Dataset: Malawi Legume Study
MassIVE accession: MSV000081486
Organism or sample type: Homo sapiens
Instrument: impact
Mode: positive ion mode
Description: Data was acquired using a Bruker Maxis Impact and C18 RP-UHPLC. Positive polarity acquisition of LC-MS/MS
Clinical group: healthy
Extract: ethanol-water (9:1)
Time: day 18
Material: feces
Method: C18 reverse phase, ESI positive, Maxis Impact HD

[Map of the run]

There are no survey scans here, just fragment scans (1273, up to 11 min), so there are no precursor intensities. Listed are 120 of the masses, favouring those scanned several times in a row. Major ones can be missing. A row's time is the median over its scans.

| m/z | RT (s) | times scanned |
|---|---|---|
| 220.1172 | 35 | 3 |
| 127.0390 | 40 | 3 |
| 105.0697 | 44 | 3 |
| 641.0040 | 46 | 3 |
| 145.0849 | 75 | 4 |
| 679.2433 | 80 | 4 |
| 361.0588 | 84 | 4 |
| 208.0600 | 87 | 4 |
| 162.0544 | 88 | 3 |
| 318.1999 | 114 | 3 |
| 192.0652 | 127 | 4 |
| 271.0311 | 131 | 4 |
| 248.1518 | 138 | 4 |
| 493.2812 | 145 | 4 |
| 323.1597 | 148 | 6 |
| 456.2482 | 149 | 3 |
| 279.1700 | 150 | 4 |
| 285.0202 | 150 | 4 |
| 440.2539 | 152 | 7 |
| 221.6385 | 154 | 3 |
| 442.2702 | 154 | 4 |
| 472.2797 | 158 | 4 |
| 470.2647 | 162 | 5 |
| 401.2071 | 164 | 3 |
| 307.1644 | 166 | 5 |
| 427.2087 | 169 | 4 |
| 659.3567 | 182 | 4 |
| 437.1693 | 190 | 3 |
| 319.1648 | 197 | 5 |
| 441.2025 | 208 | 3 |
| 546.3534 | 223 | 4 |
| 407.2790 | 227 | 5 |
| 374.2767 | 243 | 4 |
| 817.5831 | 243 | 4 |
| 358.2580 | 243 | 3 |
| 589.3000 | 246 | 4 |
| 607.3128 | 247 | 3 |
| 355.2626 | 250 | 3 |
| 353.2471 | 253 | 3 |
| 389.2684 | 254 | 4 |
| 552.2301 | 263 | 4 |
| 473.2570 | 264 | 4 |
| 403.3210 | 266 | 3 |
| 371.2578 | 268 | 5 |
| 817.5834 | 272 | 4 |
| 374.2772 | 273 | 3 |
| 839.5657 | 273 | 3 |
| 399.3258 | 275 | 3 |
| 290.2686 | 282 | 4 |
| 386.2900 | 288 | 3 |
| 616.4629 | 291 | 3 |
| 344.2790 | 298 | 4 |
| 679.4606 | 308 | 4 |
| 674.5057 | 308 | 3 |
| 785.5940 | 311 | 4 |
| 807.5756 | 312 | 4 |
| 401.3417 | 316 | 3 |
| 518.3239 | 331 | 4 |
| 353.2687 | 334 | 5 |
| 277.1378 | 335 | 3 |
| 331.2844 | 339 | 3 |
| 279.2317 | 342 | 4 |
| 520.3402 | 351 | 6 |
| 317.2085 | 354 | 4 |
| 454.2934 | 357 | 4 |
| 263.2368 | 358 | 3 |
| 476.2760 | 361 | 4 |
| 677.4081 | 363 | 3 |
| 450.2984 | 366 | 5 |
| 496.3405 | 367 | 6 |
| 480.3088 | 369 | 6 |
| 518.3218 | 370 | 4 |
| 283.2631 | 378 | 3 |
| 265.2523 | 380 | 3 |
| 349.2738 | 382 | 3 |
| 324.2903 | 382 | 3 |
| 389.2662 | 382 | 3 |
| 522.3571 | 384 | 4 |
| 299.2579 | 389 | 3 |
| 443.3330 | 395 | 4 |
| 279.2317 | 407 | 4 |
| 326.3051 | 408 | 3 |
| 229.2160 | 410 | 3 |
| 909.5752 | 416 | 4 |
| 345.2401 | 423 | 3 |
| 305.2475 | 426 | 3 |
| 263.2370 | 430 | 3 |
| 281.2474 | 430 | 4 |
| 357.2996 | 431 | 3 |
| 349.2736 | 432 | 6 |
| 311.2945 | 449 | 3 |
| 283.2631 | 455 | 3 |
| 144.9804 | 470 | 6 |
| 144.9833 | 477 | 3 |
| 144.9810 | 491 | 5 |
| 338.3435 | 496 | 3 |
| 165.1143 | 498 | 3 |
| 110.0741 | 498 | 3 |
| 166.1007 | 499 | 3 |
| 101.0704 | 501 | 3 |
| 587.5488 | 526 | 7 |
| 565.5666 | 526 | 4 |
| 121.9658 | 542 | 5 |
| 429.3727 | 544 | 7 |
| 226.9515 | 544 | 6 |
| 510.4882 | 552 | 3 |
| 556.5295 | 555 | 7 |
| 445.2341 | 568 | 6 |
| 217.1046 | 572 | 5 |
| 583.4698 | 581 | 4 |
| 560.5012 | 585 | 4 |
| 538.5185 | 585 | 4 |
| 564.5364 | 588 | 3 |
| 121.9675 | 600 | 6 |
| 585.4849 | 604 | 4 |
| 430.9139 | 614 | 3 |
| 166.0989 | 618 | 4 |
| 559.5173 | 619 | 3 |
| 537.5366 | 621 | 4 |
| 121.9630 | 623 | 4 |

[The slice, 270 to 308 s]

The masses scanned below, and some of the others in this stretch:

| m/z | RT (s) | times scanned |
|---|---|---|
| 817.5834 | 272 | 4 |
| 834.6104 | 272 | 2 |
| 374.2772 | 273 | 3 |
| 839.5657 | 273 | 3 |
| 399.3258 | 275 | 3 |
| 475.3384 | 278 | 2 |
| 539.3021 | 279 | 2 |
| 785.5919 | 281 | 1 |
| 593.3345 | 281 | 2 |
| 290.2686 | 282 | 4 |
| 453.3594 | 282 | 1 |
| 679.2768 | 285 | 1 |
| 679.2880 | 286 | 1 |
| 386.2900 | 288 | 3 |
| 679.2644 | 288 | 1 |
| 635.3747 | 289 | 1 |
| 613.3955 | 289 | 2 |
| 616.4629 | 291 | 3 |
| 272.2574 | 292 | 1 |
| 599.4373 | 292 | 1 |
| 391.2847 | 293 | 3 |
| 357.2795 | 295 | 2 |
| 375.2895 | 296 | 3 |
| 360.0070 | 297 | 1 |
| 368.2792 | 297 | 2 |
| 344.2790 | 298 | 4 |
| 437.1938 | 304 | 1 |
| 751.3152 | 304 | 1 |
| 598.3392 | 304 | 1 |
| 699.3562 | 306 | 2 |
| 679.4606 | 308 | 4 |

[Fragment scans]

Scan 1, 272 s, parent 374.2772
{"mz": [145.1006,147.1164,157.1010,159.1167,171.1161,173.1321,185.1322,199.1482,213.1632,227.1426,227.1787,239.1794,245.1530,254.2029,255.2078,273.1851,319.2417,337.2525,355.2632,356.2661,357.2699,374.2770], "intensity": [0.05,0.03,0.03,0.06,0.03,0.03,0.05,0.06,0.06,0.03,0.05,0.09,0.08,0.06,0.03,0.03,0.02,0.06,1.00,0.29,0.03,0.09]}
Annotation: By mass alone: 159.1167 C12H15+, 145.1006 C11H13+. No confident formula. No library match.

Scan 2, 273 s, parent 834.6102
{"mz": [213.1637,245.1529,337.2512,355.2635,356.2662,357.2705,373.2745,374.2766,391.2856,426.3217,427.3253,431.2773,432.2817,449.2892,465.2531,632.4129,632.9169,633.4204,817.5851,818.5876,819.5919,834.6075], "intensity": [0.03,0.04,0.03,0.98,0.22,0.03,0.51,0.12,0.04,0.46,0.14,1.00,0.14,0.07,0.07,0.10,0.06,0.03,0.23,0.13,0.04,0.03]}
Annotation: Composition C48H84NO10+; not identified further. (p = 0.97). Likely class: Steroids and steroid derivatives.
Peaks:
- 355.2635 = C24H35O2+
- 373.2745 = C24H37O3+
- 426.3217 = C24H44NO5+
- 431.2773 = C26H39O5+
- 449.2892 = C26H41O6+
- 632.4129 = C36H58NO8+
- 817.5851 = C48H81O10+ loss of NH3
- 818.5876 = C48H82O10+•
- 834.6075 = precursor

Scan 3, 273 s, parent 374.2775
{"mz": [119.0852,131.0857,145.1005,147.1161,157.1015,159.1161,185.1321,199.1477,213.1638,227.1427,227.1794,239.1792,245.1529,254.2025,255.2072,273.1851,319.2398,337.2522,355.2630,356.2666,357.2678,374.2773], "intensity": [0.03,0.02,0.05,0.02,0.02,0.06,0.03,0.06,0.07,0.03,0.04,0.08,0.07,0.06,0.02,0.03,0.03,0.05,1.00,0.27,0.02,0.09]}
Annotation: By mass alone: 159.1161 C12H15+, 145.1005 C11H13+. No confident formula. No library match.

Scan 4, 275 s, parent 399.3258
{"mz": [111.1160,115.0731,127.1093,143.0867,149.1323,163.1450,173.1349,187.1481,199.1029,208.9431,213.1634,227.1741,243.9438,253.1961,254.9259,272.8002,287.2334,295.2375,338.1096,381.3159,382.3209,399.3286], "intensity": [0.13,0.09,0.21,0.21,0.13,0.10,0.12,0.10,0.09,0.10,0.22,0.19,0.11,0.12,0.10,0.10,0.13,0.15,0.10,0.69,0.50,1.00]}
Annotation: Composition C27H43O2+; not identified further.

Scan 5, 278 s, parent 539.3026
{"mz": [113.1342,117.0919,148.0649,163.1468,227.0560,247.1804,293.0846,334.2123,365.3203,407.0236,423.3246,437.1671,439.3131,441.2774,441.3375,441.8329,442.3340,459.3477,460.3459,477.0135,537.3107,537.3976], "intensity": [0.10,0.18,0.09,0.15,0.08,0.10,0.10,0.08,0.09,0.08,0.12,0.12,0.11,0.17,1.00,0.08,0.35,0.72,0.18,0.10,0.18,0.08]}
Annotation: Best ion formula, uncertain: C27H48NaO7S+. This scan alone may not settle the call.

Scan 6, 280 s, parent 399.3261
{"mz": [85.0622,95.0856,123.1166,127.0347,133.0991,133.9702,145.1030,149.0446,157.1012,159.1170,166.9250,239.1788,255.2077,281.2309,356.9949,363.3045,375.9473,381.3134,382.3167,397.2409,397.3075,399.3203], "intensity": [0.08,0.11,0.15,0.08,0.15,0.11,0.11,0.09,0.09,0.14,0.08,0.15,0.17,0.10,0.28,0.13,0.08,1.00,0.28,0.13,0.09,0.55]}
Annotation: Mass differences fit 2 H2O to 363.3045. Candidate ion formulas, none certain: C27H43O2+ 0.80. Assuming C27H43O2+: fragment formulas: 381.3134 C27H41O+, 363.3045 C27H39+, 239.1788 C18H23+, 159.1170 C12H15+, 157.1012 C12H13+, 123.1166 C9H15+, 95.0856 C7H11+. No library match.

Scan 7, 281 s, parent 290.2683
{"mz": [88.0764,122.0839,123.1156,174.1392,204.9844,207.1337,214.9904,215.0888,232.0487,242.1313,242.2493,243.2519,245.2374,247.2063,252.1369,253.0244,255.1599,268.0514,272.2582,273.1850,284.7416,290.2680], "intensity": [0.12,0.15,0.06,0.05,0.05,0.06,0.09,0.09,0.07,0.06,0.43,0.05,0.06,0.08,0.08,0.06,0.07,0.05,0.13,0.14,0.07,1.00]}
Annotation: Best ion formula, uncertain: C16H36NO3+.

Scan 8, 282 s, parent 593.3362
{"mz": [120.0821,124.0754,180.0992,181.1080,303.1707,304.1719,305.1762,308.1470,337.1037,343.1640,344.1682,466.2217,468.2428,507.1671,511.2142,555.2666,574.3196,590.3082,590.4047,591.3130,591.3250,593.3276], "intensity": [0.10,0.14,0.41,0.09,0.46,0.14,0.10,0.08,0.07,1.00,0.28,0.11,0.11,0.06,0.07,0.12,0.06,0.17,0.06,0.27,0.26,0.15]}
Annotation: Best ion formula, uncertain: C33H45N4O6+. (p = 0.56). Likely class: Tetrapyrroles and derivatives.
Candidates for C33H44N4O6 [M+H]+, with the chance of each:
- Urobilinogen, CCC1=C(C)C(Cc2[nH]c(Cc3[nH]c(CC4NC(=O)C(C)=C4CC)c(C)c3CCC(=O)O)c(CCC(=O)O)c2C)NC1=O, p=0.46
- something else, p=0.54
Peaks:
- 124.0754 = C7H10NO+
- 303.1707 = C17H23N2O3+
- 343.1640 = C19H23N2O4+
- 466.2217 = C27H32NO6+ loss of C6H13N3
- 468.2428 = C30H32N2O3+•

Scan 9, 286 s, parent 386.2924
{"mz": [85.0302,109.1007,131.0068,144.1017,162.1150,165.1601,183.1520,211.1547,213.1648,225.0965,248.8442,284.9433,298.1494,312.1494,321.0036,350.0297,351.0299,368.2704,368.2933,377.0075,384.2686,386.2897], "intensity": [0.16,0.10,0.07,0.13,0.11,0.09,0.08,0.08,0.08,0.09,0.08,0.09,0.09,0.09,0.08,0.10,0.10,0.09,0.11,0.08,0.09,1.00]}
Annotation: Best ion formula, uncertain: C21H40NO5+. This scan alone may not settle the call.

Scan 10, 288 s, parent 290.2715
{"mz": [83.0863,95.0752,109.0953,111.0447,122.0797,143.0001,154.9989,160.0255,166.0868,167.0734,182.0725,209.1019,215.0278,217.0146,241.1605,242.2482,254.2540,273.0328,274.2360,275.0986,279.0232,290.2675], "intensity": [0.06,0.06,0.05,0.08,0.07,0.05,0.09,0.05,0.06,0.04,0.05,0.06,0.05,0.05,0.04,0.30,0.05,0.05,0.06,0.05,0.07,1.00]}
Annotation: By mass alone: 83.0863 C6H11+. No confident formula. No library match.

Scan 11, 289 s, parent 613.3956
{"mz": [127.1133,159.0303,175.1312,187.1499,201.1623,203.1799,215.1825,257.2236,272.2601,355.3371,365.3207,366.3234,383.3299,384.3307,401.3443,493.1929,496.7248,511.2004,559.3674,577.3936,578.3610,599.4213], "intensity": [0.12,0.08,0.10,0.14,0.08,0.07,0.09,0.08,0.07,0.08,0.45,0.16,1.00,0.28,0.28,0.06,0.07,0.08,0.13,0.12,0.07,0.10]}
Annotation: Composition C33H57O10+; not identified further. This scan alone may not settle the call.

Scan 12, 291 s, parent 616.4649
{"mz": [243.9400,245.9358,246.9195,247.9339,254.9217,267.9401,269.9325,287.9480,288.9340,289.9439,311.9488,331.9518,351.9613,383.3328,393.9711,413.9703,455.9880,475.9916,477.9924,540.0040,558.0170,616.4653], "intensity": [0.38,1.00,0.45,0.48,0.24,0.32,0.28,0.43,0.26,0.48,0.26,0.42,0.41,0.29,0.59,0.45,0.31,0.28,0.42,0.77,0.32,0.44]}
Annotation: Composition C30H66NO11+; not identified further. This scan alone may not settle the call. Some main peaks are unassigned, so the spectrum may be mixed.

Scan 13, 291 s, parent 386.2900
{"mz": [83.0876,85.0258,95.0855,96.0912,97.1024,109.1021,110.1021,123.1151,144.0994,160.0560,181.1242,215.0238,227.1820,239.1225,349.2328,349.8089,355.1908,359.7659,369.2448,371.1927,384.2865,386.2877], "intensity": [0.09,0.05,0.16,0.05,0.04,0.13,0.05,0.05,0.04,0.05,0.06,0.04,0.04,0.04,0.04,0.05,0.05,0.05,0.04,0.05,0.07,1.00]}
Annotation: Best ion formula, uncertain: C21H40NO5+.

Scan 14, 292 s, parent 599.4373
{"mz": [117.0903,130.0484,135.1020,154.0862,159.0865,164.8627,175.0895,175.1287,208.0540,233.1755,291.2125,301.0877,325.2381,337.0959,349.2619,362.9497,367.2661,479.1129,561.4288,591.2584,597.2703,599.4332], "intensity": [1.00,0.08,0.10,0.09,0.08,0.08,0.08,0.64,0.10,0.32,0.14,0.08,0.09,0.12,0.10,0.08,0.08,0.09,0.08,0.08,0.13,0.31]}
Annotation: [M+H]+ of C30H62O11; best candidate, uncertain: PPG (10), CC(O)COC(C)COC(C)COC(C)COC(C)COC(C)COC(C)COC(C)COC(C)COC(C)CO. (p = 0.51). Likely class: Organooxygen compounds.
Candidates for C30H62O11 [M+H]+, with the chance of each:
- PPG (10), CC(O)COC(C)COC(C)COC(C)COC(C)COC(C)COC(C)COC(C)COC(C)COC(C)CO, p=0.51
- CC(O)COC(C)COC(C)COC(C)COC(C)COCC(C)OCC(C)OCC(C)OCC(C)OCC(C)O, p=0.18
- something else, p=0.31
Peaks:
- 117.0903 = C6H13O2+
- 135.1020 = C6H15O3+
- 233.1755 = C12H25O4+
- 291.2125 = C22H27+
- 325.2381 = C19H33O4+
- 599.4332 = precursor

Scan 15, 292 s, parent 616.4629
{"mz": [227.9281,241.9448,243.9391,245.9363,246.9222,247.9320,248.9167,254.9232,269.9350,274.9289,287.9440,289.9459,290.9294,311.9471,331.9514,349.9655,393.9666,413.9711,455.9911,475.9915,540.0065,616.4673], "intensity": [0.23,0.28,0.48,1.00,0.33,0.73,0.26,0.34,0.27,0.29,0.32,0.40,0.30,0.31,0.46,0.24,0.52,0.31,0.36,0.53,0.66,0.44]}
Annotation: Elutes with scan 14, and the two masses fit one molecule, C30H62O11, as [M+H]+ there and [M+NH4]+ here. So this ion is probably C30H66NO11+.

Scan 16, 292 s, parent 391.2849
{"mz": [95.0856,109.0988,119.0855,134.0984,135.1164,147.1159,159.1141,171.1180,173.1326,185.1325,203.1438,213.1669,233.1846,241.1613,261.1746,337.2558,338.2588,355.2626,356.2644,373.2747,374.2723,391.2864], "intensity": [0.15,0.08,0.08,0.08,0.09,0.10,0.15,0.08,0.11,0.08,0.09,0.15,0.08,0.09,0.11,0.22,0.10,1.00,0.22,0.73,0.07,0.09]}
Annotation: Tentatively 3a,7k-chenodeoxy-cholic-acid, CC(CCC(=O)O)C1CCC2C3C(=O)CC4CC(O)CCC4(C)C3CCC12C or a related isomer (C24H38O4, [M+H]+). (p = 0.63).
Candidates, with the chance of each:
- 3a,7k-chenodeoxy-cholic-acid, CC(CCC(=O)O)C1CCC2C3C(=O)CC4CC(O)CCC4(C)C3CCC12C as [M+H]+, p=0.29
- 3beta-Hydroxy-11-oxo-5beta-cholan-24-oic Acid, CC(CCC(=O)O)C1CCC2C3CCC4CC(O)CCC4(C)C3C(=O)CC12C as [M+H]+, p=0.09
- CC(CCC(=O)O)C1CCC2C3CC(=O)C4CC(O)CCC4(C)C3CCC12C as [M+H]+, p=0.08
- 6a,12a-Dihydroxylithocholic acid, CC(CCC(=O)O)C1CCC2C3CC(O)C4CC(O)CCC4(C)C3CC(O)C12C as [M+H-H2O]+, p=0.05
- CC(CCC(=O)O)C1CCC2C3CCC4CCCCC4(C)C3C(=O)C(O)C12C as [M+H]+, p=0.03
- something else, p=0.46
Peaks:
- 95.0856 = C7H11+
- 119.0855 = C9H11+
- 135.1164 = C10H15+
- 173.1326 = C13H17+
- 185.1325 = C14H17+
- 203.1438 = C14H19O+ loss of C10H20O3
- 355.2626 = C24H35O2+ loss of 2 H2O
- 373.2747 = C24H37O3+ loss of H2O
- 391.2864 = precursor

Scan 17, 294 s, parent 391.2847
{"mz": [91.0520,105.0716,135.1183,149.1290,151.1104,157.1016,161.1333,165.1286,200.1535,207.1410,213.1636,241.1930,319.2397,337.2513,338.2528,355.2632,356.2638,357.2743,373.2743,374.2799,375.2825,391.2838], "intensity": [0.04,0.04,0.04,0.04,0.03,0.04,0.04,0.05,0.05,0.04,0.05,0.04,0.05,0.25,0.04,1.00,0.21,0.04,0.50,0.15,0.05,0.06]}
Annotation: Tentatively 3a,7k-chenodeoxy-cholic-acid, CC(CCC(=O)O)C1CCC2C3C(=O)CC4CC(O)CCC4(C)C3CCC12C or a related isomer (C24H38O4, [M+H]+). (p = 0.65).
Candidates, with the chance of each:
- 3a,7k-chenodeoxy-cholic-acid, CC(CCC(=O)O)C1CCC2C3C(=O)CC4CC(O)CCC4(C)C3CCC12C as [M+H]+, p=0.29
- 3beta-Hydroxy-11-oxo-5beta-cholan-24-oic Acid, CC(CCC(=O)O)C1CCC2C3CCC4CC(O)CCC4(C)C3C(=O)CC12C as [M+H]+, p=0.09
- CC(CCC(=O)O)C1CCC2C3CC(=O)C4CC(O)CCC4(C)C3CCC12C as [M+H]+, p=0.08
- 6a,12a-Dihydroxylithocholic acid, CC(CCC(=O)O)C1CCC2C3CC(O)C4CC(O)CCC4(C)C3CC(O)C12C as [M+H-H2O]+, p=0.05
- CC(CCC(=O)O)C1CCC2C3CCC4CCCCC4(C)C3C(=O)C(O)C12C as [M+H]+, p=0.03
- something else, p=0.46
Peaks:
- 161.1333 = C12H17+
- 213.1636 = C16H21+ loss of C8H18O4
- 337.2513 = C24H33O+ loss of 3 H2O
- 355.2632 = C24H35O2+ loss of 2 H2O
- 373.2743 = C24H37O3+ loss of H2O
- 391.2838 = precursor

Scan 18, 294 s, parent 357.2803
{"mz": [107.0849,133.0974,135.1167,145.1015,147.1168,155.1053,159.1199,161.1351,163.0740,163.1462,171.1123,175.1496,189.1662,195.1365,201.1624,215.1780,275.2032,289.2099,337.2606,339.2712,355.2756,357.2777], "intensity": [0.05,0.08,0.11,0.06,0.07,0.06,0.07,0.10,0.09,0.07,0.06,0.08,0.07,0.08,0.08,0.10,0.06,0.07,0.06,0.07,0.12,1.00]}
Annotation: Best ion formula, uncertain: C24H37O2+.

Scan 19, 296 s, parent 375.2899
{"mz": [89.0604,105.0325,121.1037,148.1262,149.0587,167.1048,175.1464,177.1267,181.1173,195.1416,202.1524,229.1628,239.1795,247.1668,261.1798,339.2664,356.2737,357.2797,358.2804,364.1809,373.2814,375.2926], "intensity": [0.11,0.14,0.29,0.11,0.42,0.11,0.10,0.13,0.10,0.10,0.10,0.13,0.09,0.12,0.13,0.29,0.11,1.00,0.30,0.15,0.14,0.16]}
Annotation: Composition C24H39O3+; not identified further.

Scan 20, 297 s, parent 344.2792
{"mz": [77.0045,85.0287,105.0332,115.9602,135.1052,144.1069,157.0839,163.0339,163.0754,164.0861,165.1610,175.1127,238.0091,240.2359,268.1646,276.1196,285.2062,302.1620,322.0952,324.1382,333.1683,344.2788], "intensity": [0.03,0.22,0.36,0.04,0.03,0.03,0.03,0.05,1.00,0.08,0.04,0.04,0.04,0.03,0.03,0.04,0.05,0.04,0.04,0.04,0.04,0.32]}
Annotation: Best ion formula, uncertain: C19H38NO4+. (p = 0.84). Likely class: Fatty Acyls.
Peaks:
- 85.0287 = C4H5O2+
- 105.0332 = C7H5O+
- 163.0754 = C10H11O2+
- 175.1127 = C12H15O+
- 285.2062 = C16H29O4+ loss of C3H9N
- 344.2788 = precursor

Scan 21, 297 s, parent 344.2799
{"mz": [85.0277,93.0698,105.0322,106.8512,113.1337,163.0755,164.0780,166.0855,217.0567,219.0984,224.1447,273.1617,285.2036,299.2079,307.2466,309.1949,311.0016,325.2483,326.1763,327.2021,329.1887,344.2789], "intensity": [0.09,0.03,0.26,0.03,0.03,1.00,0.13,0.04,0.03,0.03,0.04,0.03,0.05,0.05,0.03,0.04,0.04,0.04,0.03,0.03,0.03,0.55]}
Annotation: Composition C19H38NO4+; not identified further. (p = 0.97). Likely class: Fatty Acyls. This scan alone may not settle the call.
Peaks:
- 85.0277 = C4H5O2+
- 163.0755 = C10H11O2+
- 344.2789 = precursor

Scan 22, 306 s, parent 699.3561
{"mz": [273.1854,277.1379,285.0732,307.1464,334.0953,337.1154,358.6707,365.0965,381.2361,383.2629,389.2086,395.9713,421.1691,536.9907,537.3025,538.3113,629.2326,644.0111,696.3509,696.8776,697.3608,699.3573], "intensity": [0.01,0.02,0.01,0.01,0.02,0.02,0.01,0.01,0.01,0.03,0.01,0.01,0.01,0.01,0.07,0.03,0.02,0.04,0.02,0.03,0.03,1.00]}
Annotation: Best ion formula, uncertain: C33H56NaO14+.

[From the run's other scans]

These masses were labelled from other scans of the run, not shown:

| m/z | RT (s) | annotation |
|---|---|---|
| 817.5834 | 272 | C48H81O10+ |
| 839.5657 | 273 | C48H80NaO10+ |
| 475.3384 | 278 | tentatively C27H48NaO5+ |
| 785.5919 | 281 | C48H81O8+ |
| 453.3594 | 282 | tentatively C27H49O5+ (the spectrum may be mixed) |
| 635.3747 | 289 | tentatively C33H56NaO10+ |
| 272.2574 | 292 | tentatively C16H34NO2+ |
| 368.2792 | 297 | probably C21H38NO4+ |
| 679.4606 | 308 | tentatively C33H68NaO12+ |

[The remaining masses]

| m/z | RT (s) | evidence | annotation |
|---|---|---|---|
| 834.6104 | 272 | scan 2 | C48H84NO10+ |
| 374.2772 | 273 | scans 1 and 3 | unlabelled |
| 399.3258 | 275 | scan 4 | probably C27H43O2+ |
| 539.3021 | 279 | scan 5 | tentatively C27H48NaO7S+ |
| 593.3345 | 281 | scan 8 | tentatively C33H45N4O6+ |
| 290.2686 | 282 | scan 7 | tentatively C16H36NO3+ |
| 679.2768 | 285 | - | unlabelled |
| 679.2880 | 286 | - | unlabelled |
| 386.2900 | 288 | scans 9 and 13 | tentatively C21H40NO5+ |
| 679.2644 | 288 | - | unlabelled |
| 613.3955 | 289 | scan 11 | probably C33H57O10+ |
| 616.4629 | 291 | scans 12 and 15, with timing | probably [M+NH4]+ of the molecule that gives 599.4373 (tentatively PPG (10)), usually a lab contaminant |
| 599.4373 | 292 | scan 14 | tentatively PPG (10), C30H62O11 [M+H]+, usually a lab contaminant |
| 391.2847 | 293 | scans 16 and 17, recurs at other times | tentatively 3a,7k-chenodeoxy-cholic-acid or an isomer, C24H38O4 [M+H]+ (perhaps background, or a peak's tail) |
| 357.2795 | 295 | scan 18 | tentatively C24H37O2+ |
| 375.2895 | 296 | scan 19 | probably C24H39O3+ |
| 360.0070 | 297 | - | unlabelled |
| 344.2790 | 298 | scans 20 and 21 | tentatively C19H38NO4+ |
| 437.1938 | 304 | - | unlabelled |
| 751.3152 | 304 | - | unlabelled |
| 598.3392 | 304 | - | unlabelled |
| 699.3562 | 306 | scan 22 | tentatively C33H56NaO14+ |

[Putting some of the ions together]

- At 292 s, 2 masses probably come from one molecule, tentatively PPG (10) (C30H62O11), usually a lab contaminant: 599.4373 [M+H]+ and 616.4629 [M+NH4]+.